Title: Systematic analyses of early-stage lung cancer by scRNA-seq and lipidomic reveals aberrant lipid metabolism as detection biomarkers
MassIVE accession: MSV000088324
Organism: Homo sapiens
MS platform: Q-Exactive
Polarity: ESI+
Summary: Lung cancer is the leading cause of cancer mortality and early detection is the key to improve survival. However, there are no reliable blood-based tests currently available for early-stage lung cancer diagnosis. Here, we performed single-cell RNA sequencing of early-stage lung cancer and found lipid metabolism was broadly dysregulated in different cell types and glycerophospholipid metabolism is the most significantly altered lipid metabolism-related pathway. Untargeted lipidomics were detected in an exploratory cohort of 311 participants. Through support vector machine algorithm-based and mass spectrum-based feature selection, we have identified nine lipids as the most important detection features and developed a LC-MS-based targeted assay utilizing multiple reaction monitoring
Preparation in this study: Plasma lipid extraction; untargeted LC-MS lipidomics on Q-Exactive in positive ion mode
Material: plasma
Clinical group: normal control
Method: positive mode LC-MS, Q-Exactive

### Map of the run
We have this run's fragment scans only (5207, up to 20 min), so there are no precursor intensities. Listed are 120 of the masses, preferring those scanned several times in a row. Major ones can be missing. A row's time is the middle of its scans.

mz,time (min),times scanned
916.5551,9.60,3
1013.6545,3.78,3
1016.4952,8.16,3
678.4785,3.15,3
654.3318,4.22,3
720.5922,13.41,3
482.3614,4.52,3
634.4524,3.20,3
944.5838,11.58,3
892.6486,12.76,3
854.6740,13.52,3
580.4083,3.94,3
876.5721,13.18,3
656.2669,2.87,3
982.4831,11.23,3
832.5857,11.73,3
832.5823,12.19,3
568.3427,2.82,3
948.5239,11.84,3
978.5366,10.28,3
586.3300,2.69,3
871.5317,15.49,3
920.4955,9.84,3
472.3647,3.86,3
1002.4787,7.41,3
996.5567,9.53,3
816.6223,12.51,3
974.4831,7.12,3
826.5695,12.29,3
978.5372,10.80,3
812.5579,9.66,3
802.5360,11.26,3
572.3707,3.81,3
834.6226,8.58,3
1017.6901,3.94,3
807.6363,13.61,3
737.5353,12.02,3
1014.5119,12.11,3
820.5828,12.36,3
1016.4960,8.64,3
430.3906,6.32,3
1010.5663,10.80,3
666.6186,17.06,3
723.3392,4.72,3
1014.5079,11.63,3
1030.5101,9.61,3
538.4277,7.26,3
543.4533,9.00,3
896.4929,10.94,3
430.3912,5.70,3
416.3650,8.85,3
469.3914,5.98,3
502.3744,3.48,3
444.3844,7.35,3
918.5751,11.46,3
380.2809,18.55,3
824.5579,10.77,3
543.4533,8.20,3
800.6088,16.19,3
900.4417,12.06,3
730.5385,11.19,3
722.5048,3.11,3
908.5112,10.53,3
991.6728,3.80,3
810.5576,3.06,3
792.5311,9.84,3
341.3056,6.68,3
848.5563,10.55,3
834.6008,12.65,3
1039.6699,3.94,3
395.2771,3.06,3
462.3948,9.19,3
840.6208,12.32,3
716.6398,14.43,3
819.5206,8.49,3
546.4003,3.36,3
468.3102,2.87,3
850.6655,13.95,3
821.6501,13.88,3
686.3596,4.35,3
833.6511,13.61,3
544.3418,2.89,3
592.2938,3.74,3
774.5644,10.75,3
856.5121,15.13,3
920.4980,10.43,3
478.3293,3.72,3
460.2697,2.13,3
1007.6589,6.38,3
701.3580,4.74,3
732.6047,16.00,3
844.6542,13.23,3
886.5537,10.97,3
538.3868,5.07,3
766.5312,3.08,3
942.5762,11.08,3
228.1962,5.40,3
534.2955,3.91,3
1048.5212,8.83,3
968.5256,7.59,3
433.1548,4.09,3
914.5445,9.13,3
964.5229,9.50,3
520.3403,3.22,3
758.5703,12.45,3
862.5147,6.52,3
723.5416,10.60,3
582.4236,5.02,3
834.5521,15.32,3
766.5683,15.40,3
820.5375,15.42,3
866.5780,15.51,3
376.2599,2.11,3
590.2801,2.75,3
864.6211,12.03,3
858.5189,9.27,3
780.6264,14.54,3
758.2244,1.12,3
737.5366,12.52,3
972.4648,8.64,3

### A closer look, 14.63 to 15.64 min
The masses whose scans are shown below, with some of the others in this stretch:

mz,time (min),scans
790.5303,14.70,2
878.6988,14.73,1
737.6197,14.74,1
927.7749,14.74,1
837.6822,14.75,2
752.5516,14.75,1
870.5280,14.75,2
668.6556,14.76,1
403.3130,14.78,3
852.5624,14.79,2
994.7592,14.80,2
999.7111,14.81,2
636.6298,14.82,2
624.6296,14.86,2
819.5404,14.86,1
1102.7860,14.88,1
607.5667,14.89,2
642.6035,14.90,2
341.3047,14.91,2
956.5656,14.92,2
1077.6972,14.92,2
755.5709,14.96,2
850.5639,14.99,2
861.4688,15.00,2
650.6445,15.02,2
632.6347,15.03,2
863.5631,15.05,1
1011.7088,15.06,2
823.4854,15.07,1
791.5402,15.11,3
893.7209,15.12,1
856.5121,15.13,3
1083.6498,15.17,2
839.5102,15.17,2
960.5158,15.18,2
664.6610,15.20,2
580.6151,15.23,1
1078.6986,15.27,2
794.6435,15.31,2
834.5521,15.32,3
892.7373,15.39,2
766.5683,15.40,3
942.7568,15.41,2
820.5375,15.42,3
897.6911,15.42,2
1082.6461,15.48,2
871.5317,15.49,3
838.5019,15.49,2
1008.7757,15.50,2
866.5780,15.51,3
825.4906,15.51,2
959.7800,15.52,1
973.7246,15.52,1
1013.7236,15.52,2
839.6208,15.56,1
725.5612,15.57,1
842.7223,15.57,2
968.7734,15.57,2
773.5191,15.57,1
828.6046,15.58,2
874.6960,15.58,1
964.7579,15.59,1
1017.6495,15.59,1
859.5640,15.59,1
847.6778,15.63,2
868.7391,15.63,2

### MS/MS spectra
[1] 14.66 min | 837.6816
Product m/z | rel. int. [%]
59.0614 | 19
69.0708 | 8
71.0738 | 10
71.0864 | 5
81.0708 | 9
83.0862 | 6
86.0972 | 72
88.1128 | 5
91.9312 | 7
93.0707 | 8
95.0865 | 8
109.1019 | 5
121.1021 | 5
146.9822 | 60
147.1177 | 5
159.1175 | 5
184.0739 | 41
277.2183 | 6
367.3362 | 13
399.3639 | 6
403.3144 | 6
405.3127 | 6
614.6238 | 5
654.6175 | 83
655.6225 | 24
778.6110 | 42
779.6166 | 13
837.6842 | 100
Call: Ion C47H95N2NaO6P+, likely [M+Na]+ of C47H95N2O6P; structure open.
Fragment ions:
59.0614: C2H7N2+
69.0708: C5H9+
71.0864: C5H11+
81.0708: C6H9+
83.0862: C6H11+
86.0972: C5H12N+
88.1128: C5H14N+
93.0707: C7H9+
95.0865: C7H11+
109.1019: C8H13+
121.1021: C9H13+
147.1177: C11H15+
159.1175: C12H15+
277.2183: C18H29O2+
778.6110: C44H86NNaO6P+ (C3H9N lost)
837.6842: C47H95N2NaO6P+ precursor

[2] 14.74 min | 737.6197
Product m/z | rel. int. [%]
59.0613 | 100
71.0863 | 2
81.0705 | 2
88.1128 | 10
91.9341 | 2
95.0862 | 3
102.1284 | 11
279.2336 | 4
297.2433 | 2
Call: Tentative composition C47H81N2O4+. This ion alone may not settle the call.
Fragment ions:
59.0613: C2H7N2+
88.1128: C5H14N+
102.1284: C6H16N+
279.2336: C18H31O2+

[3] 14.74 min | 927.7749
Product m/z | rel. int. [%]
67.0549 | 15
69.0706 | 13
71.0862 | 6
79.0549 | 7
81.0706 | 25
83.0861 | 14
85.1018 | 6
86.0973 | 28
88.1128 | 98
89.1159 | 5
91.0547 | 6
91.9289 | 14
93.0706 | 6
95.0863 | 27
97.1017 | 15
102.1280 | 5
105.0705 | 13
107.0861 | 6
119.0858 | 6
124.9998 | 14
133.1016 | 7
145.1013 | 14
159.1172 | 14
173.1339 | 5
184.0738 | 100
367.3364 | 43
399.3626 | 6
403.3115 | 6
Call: Low-mass fragments fit 173.1339 C13H17+, 107.0861 C8H11+, 105.0705 C8H9+, 102.1280 C6H16N+, 97.1017 C7H13+, 95.0863 C7H11+, 93.0706 C7H9+, 91.0547 C7H7+, 88.1128 C5H14N+, 86.0973 C5H12N+, 85.1018 C6H13+, 83.0861 C6H11+, 81.0706 C6H9+, 79.0549 C6H7+, 71.0862 C5H11+, 69.0706 C5H9+, 67.0549 C5H7+. Formula: undetermined. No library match.

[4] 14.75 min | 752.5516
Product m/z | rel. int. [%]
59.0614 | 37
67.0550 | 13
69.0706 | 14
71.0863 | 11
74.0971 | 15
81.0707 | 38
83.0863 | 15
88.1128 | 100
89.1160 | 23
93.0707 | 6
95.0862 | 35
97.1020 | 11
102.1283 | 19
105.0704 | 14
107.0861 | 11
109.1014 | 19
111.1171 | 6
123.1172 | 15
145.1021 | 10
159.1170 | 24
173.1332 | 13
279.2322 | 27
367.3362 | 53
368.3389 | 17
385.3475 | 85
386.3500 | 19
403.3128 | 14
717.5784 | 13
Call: Low-mass fragments fit 145.1021 C11H13+, 111.1171 C8H15+, 107.0861 C8H11+, 105.0704 C8H9+, 102.1283 C6H16N+, 97.1020 C7H13+, 95.0862 C7H11+, 93.0707 C7H9+, 88.1128 C5H14N+, 83.0863 C6H11+, 81.0707 C6H9+, 74.0971 C4H12N+, 71.0863 C5H11+, 69.0706 C5H9+, 67.0550 C5H7+, 59.0614 C2H7N2+. Formula: undetermined. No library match.

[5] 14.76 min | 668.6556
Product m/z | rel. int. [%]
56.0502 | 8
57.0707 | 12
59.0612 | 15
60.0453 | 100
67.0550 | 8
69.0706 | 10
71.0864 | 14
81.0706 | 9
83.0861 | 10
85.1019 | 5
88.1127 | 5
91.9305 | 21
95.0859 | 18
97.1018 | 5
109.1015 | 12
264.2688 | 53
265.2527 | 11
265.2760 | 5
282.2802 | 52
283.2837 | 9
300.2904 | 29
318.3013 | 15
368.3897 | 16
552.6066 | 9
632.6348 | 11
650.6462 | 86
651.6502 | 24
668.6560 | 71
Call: Probably Cer 42:0;O3, C42H85NO4, as [M+H]+.
Fragment ions:
56.0502: C3H6N+
57.0707: C4H9+
60.0453: C2H6NO+
67.0550: C5H7+
69.0706: C5H9+
71.0864: C5H11+
81.0706: C6H9+
83.0861: C6H11+
85.1019: C6H13+
88.1127: C5H14N+
95.0859: C7H11+
97.1018: C7H13+
109.1015: C8H13+
264.2688: C18H34N+
265.2527: C18H33O+
282.2802: C18H36NO+
300.2904: C18H38NO2+
318.3013: C18H40NO3+
368.3897: C24H50NO+
552.6066: C37H78NO+
632.6348: C42H82NO2+ (2 H2O lost)
650.6462: C42H84NO3+ (H2O lost)
668.6560: C42H86NO4+ precursor

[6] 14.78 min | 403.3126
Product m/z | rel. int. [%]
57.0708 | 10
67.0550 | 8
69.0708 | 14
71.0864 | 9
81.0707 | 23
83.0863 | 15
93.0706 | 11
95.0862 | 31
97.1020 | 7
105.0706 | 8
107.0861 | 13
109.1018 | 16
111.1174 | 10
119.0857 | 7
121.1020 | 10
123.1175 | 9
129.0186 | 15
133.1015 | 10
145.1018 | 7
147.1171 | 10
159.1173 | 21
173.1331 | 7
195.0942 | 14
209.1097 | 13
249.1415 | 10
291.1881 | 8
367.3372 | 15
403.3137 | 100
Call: Precursor loses HCl to 367.3372. Low-mass fragments fit 145.1018 C11H13+, 123.1175 C9H15+, 121.1020 C9H13+, 111.1174 C8H15+, 109.1018 C8H13+, 107.0861 C8H11+, 105.0706 C8H9+, 97.1020 C7H13+, 95.0862 C7H11+, 93.0706 C7H9+, 83.0863 C6H11+, 81.0707 C6H9+, 71.0864 C5H11+, 69.0708 C5H9+, 67.0550 C5H7+, 57.0708 C4H9+. Formula candidates: C28H39N2+, score 0.11. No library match.

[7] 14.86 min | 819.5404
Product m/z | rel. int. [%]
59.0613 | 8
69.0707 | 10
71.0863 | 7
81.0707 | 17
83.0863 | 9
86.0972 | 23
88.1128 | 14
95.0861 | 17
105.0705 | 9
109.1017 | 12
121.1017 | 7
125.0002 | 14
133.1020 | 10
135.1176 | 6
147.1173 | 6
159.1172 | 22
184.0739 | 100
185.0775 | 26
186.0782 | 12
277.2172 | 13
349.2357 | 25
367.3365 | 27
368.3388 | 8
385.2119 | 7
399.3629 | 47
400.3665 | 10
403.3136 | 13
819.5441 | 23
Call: Low-mass fragments fit 135.1176 C10H15+, 133.1020 C10H13+, 121.1017 C9H13+, 109.1017 C8H13+, 105.0705 C8H9+, 95.0861 C7H11+, 88.1128 C5H14N+, 86.0972 C5H12N+, 83.0863 C6H11+, 81.0707 C6H9+, 71.0863 C5H11+, 69.0707 C5H9+, 59.0613 C2H7N2+. Formula: undetermined. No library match.

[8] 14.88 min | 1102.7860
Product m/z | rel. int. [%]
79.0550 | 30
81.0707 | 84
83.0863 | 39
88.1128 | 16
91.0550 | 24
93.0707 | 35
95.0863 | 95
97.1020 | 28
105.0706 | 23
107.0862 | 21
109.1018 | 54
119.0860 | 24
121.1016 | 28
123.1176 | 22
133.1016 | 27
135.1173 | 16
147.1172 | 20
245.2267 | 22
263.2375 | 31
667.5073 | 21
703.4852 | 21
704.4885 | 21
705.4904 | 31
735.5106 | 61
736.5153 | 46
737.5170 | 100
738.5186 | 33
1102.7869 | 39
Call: Low-mass fragments fit 135.1173 C10H15+, 123.1176 C9H15+, 121.1016 C9H13+, 119.0860 C9H11+, 109.1018 C8H13+, 107.0862 C8H11+, 105.0706 C8H9+, 97.1020 C7H13+, 95.0863 C7H11+, 93.0707 C7H9+, 91.0550 C7H7+, 88.1128 C5H14N+, 83.0863 C6H11+, 81.0707 C6H9+, 79.0550 C6H7+. Often a marker: 91.0550 (benzyl or tropylium); isomers are possible. Formula: undetermined. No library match.

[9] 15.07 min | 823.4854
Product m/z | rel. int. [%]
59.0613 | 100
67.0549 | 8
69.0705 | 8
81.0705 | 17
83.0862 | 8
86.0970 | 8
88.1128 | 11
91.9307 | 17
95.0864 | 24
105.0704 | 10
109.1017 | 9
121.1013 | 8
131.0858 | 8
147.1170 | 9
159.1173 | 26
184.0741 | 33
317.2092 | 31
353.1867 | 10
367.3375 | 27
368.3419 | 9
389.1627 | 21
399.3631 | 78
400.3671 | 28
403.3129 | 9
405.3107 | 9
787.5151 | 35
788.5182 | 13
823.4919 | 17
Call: Precursor loses HCl to 787.5151. Low-mass fragments fit 109.1017 C8H13+, 105.0704 C8H9+, 95.0864 C7H11+, 88.1128 C5H14N+, 86.0970 C5H12N+, 83.0862 C6H11+, 81.0705 C6H9+, 69.0705 C5H9+, 67.0549 C5H7+, 59.0613 C2H7N2+. Formula: undetermined. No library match.

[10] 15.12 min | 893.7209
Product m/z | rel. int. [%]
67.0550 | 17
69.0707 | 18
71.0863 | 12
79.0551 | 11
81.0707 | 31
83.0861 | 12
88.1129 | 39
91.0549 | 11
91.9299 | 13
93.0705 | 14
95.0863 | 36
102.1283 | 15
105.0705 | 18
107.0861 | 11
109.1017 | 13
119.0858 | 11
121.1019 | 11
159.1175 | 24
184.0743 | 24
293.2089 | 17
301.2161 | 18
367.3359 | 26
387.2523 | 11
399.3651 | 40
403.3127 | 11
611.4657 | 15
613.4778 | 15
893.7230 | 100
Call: Low-mass fragments fit 159.1175 C12H15+, 121.1019 C9H13+, 109.1017 C8H13+, 107.0861 C8H11+, 105.0705 C8H9+, 102.1283 C6H16N+, 95.0863 C7H11+, 93.0705 C7H9+, 91.0549 C7H7+, 88.1129 C5H14N+, 83.0861 C6H11+, 81.0707 C6H9+, 79.0551 C6H7+, 71.0863 C5H11+, 69.0707 C5H9+, 67.0550 C5H7+. Often a marker: 91.0549 (benzyl or tropylium); isomers are possible. Formula: undetermined. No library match.

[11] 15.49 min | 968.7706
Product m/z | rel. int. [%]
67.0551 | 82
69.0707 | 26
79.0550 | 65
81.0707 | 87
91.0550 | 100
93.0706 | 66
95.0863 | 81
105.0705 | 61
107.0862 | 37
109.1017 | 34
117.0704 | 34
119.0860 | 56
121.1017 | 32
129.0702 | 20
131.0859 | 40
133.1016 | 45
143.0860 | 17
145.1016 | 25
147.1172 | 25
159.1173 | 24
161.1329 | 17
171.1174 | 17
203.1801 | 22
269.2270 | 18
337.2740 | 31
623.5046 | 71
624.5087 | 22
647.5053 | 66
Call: Level 3: TG 60:12 | C63H98O6 | [M+NH4]+. Only the total of carbons and double bonds is known.
Fragment ions:
67.0551: C5H7+
69.0707: C5H9+
79.0550: C6H7+
81.0707: C6H9+
91.0550: C7H7+
93.0706: C7H9+
95.0863: C7H11+
105.0705: C8H9+
107.0862: C8H11+
109.1017: C8H13+
117.0704: C9H9+
119.0860: C9H11+
121.1017: C9H13+
129.0702: C10H9+
131.0859: C10H11+
133.1016: C10H13+
143.0860: C11H11+
145.1016: C11H13+
147.1172: C11H15+
159.1173: C12H15+
161.1329: C12H17+
171.1174: C13H15+
203.1801: C15H23+
269.2270: C20H29+
337.2740: C21H37O3+
623.5046: C41H67O4+
647.5053: C43H67O4+

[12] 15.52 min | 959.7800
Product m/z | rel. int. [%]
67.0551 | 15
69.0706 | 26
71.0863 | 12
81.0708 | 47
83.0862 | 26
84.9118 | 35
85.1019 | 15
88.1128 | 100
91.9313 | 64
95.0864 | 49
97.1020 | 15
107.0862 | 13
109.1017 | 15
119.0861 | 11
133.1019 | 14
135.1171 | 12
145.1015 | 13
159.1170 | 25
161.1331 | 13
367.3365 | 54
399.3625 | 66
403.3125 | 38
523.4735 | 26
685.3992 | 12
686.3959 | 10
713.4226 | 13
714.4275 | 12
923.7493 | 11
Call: Tentative composition C61H103N2O6+. This ion alone may not settle the call.
Fragment ions:
67.0551: C5H7+
69.0706: C5H9+
71.0863: C5H11+
81.0708: C6H9+
83.0862: C6H11+
85.1019: C6H13+
88.1128: C5H14N+
95.0864: C7H11+
97.1020: C7H13+
107.0862: C8H11+
109.1017: C8H13+
119.0861: C9H11+
133.1019: C10H13+
135.1171: C10H15+
145.1015: C11H13+
159.1170: C12H15+
161.1331: C12H17+
403.3125: C28H39N2+

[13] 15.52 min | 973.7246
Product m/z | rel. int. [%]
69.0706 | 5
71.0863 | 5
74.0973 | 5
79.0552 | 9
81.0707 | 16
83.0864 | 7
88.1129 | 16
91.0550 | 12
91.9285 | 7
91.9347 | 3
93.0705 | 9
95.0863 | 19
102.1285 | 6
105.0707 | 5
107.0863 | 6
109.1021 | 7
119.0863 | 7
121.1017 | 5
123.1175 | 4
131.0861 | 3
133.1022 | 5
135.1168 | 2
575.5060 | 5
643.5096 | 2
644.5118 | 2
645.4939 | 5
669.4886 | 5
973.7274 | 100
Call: Elutes with scan 11, and together they fit one molecule, C63H98O6, as [M+NH4]+ there and [M+Na]+ here. The ion is then C63H98NaO6+.
Fragment ions:
69.0706: C5H9+
71.0863: C5H11+
79.0552: C6H7+
81.0707: C6H9+
83.0864: C6H11+
91.0550: C7H7+
93.0705: C7H9+
95.0863: C7H11+
105.0707: C8H9+
107.0863: C8H11+
109.1021: C8H13+
119.0863: C9H11+
121.1017: C9H13+
123.1175: C9H15+
131.0861: C10H11+
133.1022: C10H13+
135.1168: C10H15+
973.7274: C63H98NaO6+ precursor

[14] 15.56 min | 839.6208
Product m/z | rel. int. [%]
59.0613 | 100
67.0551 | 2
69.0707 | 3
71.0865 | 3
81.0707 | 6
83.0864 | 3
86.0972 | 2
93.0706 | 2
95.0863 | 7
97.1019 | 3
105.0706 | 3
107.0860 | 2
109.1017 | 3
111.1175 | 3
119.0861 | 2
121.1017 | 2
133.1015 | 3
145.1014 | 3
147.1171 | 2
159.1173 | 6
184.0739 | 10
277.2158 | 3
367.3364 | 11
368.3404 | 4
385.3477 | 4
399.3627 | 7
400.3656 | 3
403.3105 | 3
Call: Low-mass fragments fit 95.0863 C7H11+, 81.0707 C6H9+, 59.0613 C2H7N2+. Formula: undetermined. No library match.

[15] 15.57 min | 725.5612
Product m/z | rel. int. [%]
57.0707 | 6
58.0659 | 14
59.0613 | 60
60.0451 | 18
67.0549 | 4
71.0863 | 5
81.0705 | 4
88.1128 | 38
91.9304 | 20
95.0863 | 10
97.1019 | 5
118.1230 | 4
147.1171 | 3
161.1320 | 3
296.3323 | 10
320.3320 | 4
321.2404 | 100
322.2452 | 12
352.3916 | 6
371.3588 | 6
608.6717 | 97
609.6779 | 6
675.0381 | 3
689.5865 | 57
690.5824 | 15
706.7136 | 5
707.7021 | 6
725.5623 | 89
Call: Precursor loses HCl to 689.5865. Low-mass fragments fit 95.0863 C7H11+, 88.1128 C5H14N+, 60.0451 C2H6NO+, 59.0613 C2H7N2+, 58.0659 C3H8N+, 57.0707 C4H9+. Formula: undetermined. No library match.

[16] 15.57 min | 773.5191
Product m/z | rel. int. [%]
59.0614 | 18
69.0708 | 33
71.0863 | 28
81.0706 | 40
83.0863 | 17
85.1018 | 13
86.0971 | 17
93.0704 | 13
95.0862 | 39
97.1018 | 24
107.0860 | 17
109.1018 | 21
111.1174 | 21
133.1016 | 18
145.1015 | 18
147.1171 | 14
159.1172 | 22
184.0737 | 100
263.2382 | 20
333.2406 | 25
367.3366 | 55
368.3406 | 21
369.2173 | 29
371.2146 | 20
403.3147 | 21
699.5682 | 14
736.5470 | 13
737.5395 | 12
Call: Low-mass fragments fit 111.1174 C8H15+, 109.1018 C8H13+, 107.0860 C8H11+, 97.1018 C7H13+, 95.0862 C7H11+, 93.0704 C7H9+, 86.0971 C5H12N+, 85.1018 C6H13+, 83.0863 C6H11+, 81.0706 C6H9+, 71.0863 C5H11+, 69.0708 C5H9+, 59.0614 C2H7N2+. Formula: undetermined. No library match.

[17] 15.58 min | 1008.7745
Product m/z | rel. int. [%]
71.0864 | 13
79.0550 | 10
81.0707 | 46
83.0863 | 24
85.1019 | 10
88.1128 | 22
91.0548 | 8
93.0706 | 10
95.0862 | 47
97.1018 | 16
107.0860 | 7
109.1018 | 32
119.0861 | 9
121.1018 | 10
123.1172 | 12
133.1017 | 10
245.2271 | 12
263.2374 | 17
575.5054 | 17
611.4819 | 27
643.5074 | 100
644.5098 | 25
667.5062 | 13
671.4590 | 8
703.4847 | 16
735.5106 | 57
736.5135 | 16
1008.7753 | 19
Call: Low-mass fragments fit 133.1017 C10H13+, 121.1018 C9H13+, 119.0861 C9H11+, 109.1018 C8H13+, 107.0860 C8H11+, 97.1018 C7H13+, 95.0862 C7H11+, 93.0706 C7H9+, 91.0548 C7H7+, 88.1128 C5H14N+, 85.1019 C6H13+, 83.0863 C6H11+, 81.0707 C6H9+, 79.0550 C6H7+, 71.0864 C5H11+. Formula: undetermined. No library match.

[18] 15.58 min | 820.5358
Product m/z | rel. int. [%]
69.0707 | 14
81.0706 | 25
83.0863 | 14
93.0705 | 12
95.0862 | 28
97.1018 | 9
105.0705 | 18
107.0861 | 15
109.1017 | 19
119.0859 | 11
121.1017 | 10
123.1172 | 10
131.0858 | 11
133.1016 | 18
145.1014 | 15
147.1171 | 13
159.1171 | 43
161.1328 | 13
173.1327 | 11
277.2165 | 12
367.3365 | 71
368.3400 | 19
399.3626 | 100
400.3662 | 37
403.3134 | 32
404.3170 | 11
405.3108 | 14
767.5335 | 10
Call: Low-mass fragments fit 121.1017 C9H13+, 119.0859 C9H11+, 109.1017 C8H13+, 107.0861 C8H11+, 105.0705 C8H9+, 97.1018 C7H13+, 95.0862 C7H11+, 93.0705 C7H9+, 83.0863 C6H11+, 81.0706 C6H9+, 69.0707 C5H9+. Formula: undetermined. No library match.

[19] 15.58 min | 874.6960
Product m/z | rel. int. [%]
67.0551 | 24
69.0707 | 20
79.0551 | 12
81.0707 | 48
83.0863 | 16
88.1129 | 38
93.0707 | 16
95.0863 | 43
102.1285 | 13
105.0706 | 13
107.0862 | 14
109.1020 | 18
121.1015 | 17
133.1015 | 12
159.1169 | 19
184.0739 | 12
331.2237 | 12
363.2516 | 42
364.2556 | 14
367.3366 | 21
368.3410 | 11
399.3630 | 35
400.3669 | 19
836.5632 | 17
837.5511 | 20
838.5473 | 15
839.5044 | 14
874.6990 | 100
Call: Tentative composition C55H94NaO6+.

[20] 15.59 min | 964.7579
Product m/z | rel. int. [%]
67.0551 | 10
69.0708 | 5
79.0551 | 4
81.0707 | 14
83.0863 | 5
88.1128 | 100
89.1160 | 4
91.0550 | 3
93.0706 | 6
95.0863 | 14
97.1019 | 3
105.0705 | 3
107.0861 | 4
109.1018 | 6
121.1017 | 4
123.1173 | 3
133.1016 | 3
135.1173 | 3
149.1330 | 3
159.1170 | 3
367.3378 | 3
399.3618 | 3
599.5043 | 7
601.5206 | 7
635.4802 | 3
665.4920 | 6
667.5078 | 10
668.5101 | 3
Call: Low-mass fragments fit 109.1018 C8H13+, 95.0863 C7H11+, 93.0706 C7H9+, 88.1128 C5H14N+, 81.0707 C6H9+, 67.0551 C5H7+. Formula: undetermined. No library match.

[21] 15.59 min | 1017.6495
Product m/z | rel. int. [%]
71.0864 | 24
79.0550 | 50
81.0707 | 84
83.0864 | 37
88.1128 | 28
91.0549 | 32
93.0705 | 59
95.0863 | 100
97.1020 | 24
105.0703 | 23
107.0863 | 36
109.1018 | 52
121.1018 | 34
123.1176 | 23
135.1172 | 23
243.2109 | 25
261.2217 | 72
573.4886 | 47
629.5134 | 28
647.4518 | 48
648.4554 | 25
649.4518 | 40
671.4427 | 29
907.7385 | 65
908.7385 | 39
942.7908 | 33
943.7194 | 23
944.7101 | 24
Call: Low-mass fragments fit 123.1176 C9H15+, 121.1018 C9H13+, 109.1018 C8H13+, 107.0863 C8H11+, 105.0703 C8H9+, 97.1020 C7H13+, 95.0863 C7H11+, 93.0705 C7H9+, 91.0549 C7H7+, 88.1128 C5H14N+, 83.0864 C6H11+, 81.0707 C6H9+, 79.0550 C6H7+, 71.0864 C5H11+. Often a marker: 91.0549 (benzyl or tropylium); isomers are possible. Formula: undetermined. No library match.

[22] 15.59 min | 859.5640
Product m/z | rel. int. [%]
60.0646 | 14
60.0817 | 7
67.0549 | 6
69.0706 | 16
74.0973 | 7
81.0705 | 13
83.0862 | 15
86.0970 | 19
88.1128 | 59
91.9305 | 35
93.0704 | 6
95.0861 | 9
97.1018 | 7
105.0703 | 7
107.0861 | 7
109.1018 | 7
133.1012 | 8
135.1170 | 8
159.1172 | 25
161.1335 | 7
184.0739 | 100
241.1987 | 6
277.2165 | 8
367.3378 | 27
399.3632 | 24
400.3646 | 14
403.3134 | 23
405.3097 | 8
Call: Low-mass fragments fit 161.1335 C12H17+, 109.1018 C8H13+, 107.0861 C8H11+, 105.0703 C8H9+, 97.1018 C7H13+, 95.0861 C7H11+, 93.0704 C7H9+, 88.1128 C5H14N+, 86.0970 C5H12N+, 83.0862 C6H11+, 81.0705 C6H9+, 74.0973 C4H12N+, 69.0706 C5H9+, 67.0549 C5H7+, 60.0817 C3H10N+. Formula: undetermined. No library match.

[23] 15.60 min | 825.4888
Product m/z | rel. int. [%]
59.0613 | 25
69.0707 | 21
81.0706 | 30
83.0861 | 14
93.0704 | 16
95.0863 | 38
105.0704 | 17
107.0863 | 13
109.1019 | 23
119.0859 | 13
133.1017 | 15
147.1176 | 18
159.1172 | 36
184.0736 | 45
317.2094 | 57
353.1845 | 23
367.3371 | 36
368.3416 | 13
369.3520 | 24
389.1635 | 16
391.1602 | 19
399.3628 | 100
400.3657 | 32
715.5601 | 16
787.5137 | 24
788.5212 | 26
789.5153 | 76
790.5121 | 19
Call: Precursor loses HCl to 789.5153. Low-mass fragments fit 147.1176 C11H15+, 133.1017 C10H13+, 109.1019 C8H13+, 107.0863 C8H11+, 105.0704 C8H9+, 95.0863 C7H11+, 93.0704 C7H9+, 83.0861 C6H11+, 81.0706 C6H9+, 69.0707 C5H9+, 59.0613 C2H7N2+. Formula: undetermined. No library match.

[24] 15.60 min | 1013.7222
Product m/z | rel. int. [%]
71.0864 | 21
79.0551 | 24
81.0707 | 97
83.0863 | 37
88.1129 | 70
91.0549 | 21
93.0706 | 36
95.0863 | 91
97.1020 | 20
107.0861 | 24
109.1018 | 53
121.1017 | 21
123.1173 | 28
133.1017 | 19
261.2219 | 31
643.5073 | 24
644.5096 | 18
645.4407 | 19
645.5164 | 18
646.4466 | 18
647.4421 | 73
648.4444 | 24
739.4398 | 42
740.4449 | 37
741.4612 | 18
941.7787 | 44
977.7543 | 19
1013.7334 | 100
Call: Precursor loses HCl to 977.7543. Low-mass fragments fit 133.1017 C10H13+, 123.1173 C9H15+, 121.1017 C9H13+, 109.1018 C8H13+, 107.0861 C8H11+, 97.1020 C7H13+, 95.0863 C7H11+, 93.0706 C7H9+, 91.0549 C7H7+, 88.1129 C5H14N+, 83.0863 C6H11+, 81.0707 C6H9+, 79.0551 C6H7+, 71.0864 C5H11+. Often a marker: 91.0549 (benzyl or tropylium); isomers are possible. Formula: undetermined. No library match.

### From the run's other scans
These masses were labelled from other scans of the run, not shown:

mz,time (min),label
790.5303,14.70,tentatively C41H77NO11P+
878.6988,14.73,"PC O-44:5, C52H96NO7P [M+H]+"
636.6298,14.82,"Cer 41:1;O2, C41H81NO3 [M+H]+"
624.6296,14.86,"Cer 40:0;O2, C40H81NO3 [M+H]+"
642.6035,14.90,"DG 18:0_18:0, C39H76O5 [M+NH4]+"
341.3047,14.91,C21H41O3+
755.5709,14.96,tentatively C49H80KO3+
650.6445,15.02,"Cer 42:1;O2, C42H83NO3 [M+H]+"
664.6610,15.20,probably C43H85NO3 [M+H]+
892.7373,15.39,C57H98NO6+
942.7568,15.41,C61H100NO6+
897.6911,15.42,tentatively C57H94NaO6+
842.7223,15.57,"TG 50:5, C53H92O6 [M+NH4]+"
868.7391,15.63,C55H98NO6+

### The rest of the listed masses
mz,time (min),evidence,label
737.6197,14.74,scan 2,tentatively C47H81N2O4+
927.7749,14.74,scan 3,not assigned
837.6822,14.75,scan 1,probably C47H95N2O6P [M+Na]+
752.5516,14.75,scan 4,not assigned
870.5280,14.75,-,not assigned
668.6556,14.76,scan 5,"likely Cer 42:0;O3, C42H85NO4 [M+H]+"
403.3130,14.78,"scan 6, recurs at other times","not assigned (perhaps background, or a peak's tail)"
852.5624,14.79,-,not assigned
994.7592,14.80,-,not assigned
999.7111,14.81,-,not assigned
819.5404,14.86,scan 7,not assigned
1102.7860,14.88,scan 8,not assigned
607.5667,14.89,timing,probably [M+H-H2O]+ of the molecule that gives 642.6035 (DG 18:0_18:0)
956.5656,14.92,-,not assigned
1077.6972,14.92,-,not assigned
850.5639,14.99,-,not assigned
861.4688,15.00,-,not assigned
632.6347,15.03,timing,probably [M+H-H2O]+ of the molecule that gives 650.6445 (Cer 42:1;O2)
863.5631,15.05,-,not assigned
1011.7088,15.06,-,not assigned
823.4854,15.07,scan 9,not assigned
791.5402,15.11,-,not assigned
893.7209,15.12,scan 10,not assigned
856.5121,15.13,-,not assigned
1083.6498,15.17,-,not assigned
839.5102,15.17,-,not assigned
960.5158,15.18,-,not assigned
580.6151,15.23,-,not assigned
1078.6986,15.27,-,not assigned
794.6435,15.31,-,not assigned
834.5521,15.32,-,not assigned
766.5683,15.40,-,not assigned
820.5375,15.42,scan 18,not assigned
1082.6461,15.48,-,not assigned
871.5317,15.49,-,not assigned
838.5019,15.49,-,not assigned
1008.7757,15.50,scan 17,not assigned
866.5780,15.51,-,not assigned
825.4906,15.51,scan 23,not assigned
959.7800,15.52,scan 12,tentatively C61H103N2O6+
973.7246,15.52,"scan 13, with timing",probably [M+Na]+ of the molecule that gives 968.7734 (TG 60:12)
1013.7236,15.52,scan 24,not assigned
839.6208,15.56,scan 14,not assigned
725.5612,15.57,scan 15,not assigned
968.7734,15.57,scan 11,"TG 60:12, C63H98O6 [M+NH4]+"
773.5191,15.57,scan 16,not assigned
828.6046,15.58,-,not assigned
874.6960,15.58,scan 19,perhaps an isotope peak of C55H94NaO6+
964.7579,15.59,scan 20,not assigned
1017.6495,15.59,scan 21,not assigned
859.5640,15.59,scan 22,not assigned
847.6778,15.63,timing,probably [M+Na]+ of the molecule that gives 842.7223 (TG 50:5)

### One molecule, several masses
- At 14.90 min, 2 masses probably come from one molecule, DG 18:0_18:0 (C39H76O5): 642.6035 [M+NH4]+ and 607.5667 [M+H-H2O]+.
- At 15.02 min, 2 masses probably come from one molecule, Cer 42:1;O2 (C42H83NO3): 650.6445 [M+H]+ and 632.6347 [M+H-H2O]+.
- At 15.57 min, 2 masses probably come from one molecule, TG 50:5 (C53H92O6): 842.7223 [M+NH4]+ and 847.6778 [M+Na]+.
- At 15.57 min, 2 masses probably come from one molecule, TG 60:12 (C63H98O6): 968.7734 [M+NH4]+ and 973.7246 [M+Na]+.